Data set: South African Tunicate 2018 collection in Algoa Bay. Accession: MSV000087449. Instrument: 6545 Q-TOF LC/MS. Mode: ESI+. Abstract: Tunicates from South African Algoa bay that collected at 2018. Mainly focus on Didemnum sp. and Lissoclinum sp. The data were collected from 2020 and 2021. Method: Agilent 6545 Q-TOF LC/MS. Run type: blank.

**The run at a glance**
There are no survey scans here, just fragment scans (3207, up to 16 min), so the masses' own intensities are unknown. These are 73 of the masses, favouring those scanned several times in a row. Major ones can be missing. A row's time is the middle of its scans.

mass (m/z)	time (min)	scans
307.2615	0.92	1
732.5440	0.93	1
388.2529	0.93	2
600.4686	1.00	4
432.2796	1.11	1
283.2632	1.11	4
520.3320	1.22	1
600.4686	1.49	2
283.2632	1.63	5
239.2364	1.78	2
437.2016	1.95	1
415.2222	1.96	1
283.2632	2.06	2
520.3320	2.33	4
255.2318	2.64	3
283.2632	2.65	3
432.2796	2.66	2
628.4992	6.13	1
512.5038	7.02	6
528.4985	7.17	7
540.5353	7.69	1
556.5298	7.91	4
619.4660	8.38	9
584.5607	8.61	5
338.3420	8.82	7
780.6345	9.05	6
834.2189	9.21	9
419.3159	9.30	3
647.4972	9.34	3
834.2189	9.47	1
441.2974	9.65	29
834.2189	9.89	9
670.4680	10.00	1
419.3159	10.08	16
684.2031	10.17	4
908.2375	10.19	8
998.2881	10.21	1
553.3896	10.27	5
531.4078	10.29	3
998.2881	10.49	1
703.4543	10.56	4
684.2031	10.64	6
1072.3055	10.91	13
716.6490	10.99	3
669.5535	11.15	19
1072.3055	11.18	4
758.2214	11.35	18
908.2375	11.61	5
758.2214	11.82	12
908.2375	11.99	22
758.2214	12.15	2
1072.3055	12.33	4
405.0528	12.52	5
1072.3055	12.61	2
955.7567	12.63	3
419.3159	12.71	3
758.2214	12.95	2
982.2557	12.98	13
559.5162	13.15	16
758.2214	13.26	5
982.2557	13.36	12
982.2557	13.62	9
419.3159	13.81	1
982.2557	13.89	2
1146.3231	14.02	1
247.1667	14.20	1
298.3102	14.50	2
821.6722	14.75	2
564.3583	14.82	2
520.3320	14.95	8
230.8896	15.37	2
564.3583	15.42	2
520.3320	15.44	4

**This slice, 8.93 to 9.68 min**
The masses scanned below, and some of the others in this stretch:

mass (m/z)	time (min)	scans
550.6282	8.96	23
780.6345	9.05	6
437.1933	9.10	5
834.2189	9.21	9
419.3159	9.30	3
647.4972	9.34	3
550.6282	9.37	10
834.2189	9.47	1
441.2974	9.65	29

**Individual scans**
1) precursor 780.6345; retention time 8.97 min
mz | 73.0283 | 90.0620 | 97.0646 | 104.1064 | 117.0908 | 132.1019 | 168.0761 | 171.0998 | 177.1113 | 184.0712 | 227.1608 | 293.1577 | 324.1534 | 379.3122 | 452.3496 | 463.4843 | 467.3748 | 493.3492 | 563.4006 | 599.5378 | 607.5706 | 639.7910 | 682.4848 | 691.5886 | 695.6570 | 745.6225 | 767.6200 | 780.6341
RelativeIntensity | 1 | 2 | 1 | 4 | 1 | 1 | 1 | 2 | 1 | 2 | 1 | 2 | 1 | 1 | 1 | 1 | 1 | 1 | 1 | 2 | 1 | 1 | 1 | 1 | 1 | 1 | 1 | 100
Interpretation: By mass alone: 168.0761 C7H10N3O2+, 104.1064 C5H14NO+, 73.0283 C3H5O2+.

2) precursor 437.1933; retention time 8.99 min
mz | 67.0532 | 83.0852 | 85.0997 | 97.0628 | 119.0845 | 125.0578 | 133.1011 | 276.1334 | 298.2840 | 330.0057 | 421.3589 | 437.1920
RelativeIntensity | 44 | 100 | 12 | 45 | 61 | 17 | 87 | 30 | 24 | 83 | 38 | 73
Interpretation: Tentative composition C24H30NaO6+. A better scan would help confirm this.
Possible structures for C24H30O6 [M+Na]+ (probability): Eplerenone, COC(=O)C1CC2=CC(=O)CCC2(C)C23OC2CC2(C)C(CCC24CCC(=O)O4)C13: 0.19 | something else: 0.81
Peaks: 67.0532 C5H7+ | 83.0852 C6H11+ | 97.0628 C4H10NaO+ | 119.0845 C9H11+ | 125.0578 C5H10NaO2+ | 133.1011 C10H13+ | 276.1334 C14H21NaO4+• | 437.1920 C24H30NaO6+ (precursor)

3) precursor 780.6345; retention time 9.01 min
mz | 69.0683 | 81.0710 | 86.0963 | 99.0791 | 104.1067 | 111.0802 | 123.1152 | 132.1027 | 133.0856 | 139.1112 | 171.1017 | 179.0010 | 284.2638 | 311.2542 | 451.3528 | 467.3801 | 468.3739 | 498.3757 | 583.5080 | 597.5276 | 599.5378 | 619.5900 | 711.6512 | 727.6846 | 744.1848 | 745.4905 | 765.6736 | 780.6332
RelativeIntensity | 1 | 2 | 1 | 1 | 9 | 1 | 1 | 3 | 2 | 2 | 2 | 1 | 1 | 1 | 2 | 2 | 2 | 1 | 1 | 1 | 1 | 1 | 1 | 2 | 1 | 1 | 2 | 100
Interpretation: Tentative composition C46H86NO8+.

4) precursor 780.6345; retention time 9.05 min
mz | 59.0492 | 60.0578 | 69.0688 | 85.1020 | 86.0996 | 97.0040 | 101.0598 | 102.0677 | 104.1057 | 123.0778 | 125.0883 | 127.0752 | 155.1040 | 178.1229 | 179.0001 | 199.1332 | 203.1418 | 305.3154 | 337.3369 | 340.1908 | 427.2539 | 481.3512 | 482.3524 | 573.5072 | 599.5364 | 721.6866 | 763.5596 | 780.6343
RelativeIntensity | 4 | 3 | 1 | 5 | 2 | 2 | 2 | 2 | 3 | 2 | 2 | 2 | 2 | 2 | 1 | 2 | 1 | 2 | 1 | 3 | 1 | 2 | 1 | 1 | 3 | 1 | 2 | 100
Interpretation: Tentative composition C46H86NO8+. A better scan would help confirm this.
Peaks: 59.0492 C3H7O+ | 85.1020 C6H13+ | 101.0598 C5H9O2+ | 127.0752 C7H11O2+ | 178.1229 C11H16NO+ | 199.1332 C11H19O3+ | 203.1418 C14H19O+ | 340.1908 C21H26NO3+ | 427.2539 C22H37NO7+• | 481.3512 C28H49O6+ | 573.5072 C34H69O6+ | 599.5364 C40H71O3+ | 780.6343 C46H86NO8+ (precursor)

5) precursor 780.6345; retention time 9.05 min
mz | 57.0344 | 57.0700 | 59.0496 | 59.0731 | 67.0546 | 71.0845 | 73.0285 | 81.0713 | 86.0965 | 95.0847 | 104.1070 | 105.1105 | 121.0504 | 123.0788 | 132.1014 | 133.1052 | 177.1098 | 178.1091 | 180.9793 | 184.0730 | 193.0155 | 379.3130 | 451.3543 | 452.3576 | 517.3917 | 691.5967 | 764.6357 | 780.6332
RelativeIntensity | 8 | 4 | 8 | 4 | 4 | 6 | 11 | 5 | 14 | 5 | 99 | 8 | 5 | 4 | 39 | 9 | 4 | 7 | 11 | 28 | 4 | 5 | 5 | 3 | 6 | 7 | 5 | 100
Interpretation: Tentative composition C46H86NO8+.
Peaks: 57.0344 C3H5O+ | 59.0496 C3H7O+ | 67.0546 C5H7+ | 71.0845 C5H11+ | 73.0285 C3H5O2+ | 86.0965 C5H12N+ | 95.0847 C7H11+ | 104.1070 C5H14NO+ | 121.0504 C4H9O4+ | 132.1014 C6H14NO2+ | 780.6332 C46H86NO8+ (precursor)

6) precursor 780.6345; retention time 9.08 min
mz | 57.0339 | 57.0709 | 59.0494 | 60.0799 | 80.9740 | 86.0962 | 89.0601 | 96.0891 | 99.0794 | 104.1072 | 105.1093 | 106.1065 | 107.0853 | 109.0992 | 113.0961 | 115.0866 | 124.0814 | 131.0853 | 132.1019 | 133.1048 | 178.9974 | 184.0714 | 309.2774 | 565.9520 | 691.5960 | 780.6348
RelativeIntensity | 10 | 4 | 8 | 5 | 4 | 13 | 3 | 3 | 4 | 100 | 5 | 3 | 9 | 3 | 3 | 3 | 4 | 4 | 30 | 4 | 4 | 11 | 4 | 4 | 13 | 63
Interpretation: C46H86NO8+; most likely C46H85NO8 as [M+H]+. No structure assigned.
Peaks: 57.0339 C3H5O+ | 59.0494 C3H7O+ | 60.0799 C3H10N+ | 86.0962 C5H12N+ | 99.0794 C6H11O+ | 104.1072 C5H14NO+ | 107.0853 C8H11+ | 131.0853 C10H11+ | 132.1019 C6H14NO2+ | 780.6348 C46H86NO8+ (precursor)

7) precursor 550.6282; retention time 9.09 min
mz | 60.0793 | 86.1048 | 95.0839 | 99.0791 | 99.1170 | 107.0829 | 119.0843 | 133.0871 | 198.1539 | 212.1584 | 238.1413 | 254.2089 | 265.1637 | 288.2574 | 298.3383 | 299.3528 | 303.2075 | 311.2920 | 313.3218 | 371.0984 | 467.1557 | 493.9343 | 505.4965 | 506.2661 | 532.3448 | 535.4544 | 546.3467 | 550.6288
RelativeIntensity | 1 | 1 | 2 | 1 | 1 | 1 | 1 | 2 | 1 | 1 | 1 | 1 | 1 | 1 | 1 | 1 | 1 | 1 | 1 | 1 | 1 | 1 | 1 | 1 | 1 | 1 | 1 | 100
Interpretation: Tentative composition C38H80N+.

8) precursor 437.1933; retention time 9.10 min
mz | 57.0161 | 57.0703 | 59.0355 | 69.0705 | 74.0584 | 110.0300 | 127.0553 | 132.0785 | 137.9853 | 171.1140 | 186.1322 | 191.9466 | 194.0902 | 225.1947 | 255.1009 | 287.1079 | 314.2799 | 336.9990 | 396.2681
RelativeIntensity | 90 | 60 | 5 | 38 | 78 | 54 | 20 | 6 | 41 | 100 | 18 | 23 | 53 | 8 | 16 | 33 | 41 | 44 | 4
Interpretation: Tentative composition C24H30NaO6+. A better scan would help confirm this.

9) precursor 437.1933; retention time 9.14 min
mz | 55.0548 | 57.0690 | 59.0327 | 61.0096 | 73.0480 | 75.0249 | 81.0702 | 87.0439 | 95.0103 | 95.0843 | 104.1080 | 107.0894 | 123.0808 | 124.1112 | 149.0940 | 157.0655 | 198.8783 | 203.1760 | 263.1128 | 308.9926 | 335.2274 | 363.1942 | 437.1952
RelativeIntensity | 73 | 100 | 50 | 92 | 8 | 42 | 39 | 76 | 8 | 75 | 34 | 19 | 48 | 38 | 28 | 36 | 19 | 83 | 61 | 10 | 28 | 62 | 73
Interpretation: Tentative composition C24H30NaO6+. A better scan would help confirm this.
Peaks: 55.0548 C4H7+ | 57.0690 C4H9+ | 81.0702 C6H9+ | 87.0439 C4H7O2+ | 95.0103 C3H4NaO2+ | 123.0808 C8H11O+ | 149.0940 C8H14NaO+ | 157.0655 C11H9O+ | 437.1952 C24H30NaO6+ (precursor)

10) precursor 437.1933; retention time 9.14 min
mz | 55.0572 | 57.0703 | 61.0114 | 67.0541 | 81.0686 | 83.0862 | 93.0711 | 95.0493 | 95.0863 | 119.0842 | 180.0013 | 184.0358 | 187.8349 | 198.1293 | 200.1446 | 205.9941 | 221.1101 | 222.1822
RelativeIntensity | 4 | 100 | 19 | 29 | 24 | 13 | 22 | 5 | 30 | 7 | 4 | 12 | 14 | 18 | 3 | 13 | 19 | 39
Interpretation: Tentative composition C24H30NaO6+. A better scan would help confirm this.
Peaks: 57.0703 C4H9+ | 67.0541 C5H7+ | 83.0862 C6H11+ | 95.0493 C6H7O+ | 95.0863 C7H11+ | 184.0358 C8H8O5+•

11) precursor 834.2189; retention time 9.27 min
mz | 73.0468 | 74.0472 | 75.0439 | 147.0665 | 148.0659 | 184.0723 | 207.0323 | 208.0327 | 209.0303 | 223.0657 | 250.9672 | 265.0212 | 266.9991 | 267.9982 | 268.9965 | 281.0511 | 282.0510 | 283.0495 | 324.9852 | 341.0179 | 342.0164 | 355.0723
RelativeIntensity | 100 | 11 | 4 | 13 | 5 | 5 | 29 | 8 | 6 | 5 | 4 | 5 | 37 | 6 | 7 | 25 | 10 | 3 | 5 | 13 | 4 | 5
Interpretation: Reads as siloxane background ion.

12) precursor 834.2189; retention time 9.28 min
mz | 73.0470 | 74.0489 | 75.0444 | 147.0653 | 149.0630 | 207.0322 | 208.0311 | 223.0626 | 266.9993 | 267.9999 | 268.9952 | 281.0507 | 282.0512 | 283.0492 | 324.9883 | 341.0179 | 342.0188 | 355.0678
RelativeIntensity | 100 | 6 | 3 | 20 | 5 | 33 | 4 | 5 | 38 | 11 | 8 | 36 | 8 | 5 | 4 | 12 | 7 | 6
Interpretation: Reads as siloxane background ion.

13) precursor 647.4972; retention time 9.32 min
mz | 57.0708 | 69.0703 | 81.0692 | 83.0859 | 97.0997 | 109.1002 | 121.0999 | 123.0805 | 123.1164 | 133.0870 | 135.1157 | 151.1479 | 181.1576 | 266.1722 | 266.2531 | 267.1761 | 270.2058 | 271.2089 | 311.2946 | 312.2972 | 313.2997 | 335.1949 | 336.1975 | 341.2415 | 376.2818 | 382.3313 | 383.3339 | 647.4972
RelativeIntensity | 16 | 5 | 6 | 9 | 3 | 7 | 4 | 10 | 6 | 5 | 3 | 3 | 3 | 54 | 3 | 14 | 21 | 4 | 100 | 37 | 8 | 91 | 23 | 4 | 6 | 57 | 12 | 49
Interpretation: C36H68N2NaO6+; most likely C36H68N2O6 as [M+Na]+. No structure assigned.
Peaks: 57.0708 C4H9+ | 69.0703 C5H9+ | 81.0692 C6H9+ | 83.0859 C6H11+ | 109.1002 C8H13+ | 123.0805 C8H11O+ | 123.1164 C9H15+ | 266.1722 C13H25NNaO3+ | 270.2058 C15H28NO3+ | 311.2946 C20H39O2+ | 376.2818 C21H39NNaO3+ | 382.3313 C23H44NO3+ | 647.4972 C36H68N2NaO6+ (precursor)

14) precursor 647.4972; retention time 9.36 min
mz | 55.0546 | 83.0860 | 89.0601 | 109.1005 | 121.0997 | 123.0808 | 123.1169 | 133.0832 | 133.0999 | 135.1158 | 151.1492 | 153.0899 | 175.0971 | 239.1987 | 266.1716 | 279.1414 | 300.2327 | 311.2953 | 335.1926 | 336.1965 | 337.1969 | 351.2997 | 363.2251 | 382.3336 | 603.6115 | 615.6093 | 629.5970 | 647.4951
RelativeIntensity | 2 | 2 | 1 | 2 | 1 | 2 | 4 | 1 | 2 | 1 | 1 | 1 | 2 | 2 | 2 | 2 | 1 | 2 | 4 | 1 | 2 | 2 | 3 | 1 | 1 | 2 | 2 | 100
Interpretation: C36H68N2NaO6+; most likely C36H68N2O6 as [M+Na]+. No structure assigned. A better scan would help confirm this.
Peaks: 55.0546 C4H7+ | 83.0860 C6H11+ | 109.1005 C8H13+ | 123.0808 C8H11O+ | 123.1169 C9H15+ | 135.1158 C10H15+ | 175.0971 C8H15O4+ | 239.1987 C13H28NaO2+ | 266.1716 C13H25NNaO3+ | 300.2327 C20H30NO+ | 311.2953 C20H39O2+ | 335.1926 C16H28N2NaO4+ | 337.1969 C17H30NaO5+ | 363.2251 C18H32N2NaO4+ | 382.3336 C24H43N2Na+• | 647.4951 C36H68N2NaO6+ (precursor)

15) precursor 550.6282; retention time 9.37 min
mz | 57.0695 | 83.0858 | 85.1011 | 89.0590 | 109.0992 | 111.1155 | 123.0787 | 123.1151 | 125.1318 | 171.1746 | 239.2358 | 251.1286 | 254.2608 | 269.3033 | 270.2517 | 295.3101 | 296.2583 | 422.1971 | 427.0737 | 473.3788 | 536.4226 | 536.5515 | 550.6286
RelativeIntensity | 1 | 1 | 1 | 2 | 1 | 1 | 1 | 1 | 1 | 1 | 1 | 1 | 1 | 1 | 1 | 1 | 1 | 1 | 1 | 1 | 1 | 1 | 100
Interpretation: Tentative composition C38H80N+.

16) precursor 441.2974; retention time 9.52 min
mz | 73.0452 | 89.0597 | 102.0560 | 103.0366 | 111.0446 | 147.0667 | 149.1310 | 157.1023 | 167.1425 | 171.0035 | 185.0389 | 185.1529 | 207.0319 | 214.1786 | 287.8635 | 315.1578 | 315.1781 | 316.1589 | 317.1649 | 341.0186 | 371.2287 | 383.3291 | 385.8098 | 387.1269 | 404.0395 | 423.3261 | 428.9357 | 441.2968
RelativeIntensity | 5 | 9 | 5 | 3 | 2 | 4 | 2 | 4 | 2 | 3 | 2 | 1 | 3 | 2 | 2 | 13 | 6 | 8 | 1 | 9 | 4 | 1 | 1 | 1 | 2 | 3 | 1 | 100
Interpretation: Tentatively Diisononyl phthalate, CC(C)CCCCCCOC(=O)c1ccccc1C(=O)OCCCCCCC(C)C or a related isomer (C26H42O4, [M+Na]+).

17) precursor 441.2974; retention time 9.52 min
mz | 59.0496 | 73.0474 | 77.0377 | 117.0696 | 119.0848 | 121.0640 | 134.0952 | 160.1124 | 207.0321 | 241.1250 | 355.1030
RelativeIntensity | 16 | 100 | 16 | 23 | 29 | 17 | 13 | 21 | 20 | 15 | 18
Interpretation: Tentative composition C26H42NaO4+. A better scan would help confirm this. Much of the strong signal is not assigned to this ion.

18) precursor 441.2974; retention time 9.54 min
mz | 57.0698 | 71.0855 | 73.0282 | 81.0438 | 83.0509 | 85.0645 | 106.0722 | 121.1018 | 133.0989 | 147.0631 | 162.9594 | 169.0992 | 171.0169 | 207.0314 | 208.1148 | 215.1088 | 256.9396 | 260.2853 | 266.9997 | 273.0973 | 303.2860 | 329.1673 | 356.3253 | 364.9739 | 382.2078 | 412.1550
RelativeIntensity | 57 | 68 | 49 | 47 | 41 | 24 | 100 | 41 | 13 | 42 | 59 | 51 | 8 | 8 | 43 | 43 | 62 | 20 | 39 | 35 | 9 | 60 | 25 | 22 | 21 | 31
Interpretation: Tentative composition C26H42NaO4+. A better scan would help confirm this. Much of the strong signal is not assigned to this ion.

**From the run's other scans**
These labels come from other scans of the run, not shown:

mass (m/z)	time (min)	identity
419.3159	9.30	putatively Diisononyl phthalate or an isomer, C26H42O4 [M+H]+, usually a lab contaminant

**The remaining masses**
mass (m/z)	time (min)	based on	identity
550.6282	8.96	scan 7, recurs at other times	tentatively C38H80N+ (perhaps background, or a peak's tail)
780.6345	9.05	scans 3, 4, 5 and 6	probably C46H85NO8 [M+H]+
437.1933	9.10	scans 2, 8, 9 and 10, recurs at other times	tentatively C24H30NaO6+ (perhaps background, or a peak's tail)
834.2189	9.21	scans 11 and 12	probably a siloxane background ion
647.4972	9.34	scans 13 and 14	probably C36H68N2O6 [M+Na]+
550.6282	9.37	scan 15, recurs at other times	tentatively C38H80N+ (perhaps background, or a peak's tail)
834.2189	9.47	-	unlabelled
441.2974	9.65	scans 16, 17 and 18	tentatively Diisononyl phthalate or an isomer, C26H42O4 [M+Na]+, usually a lab contaminant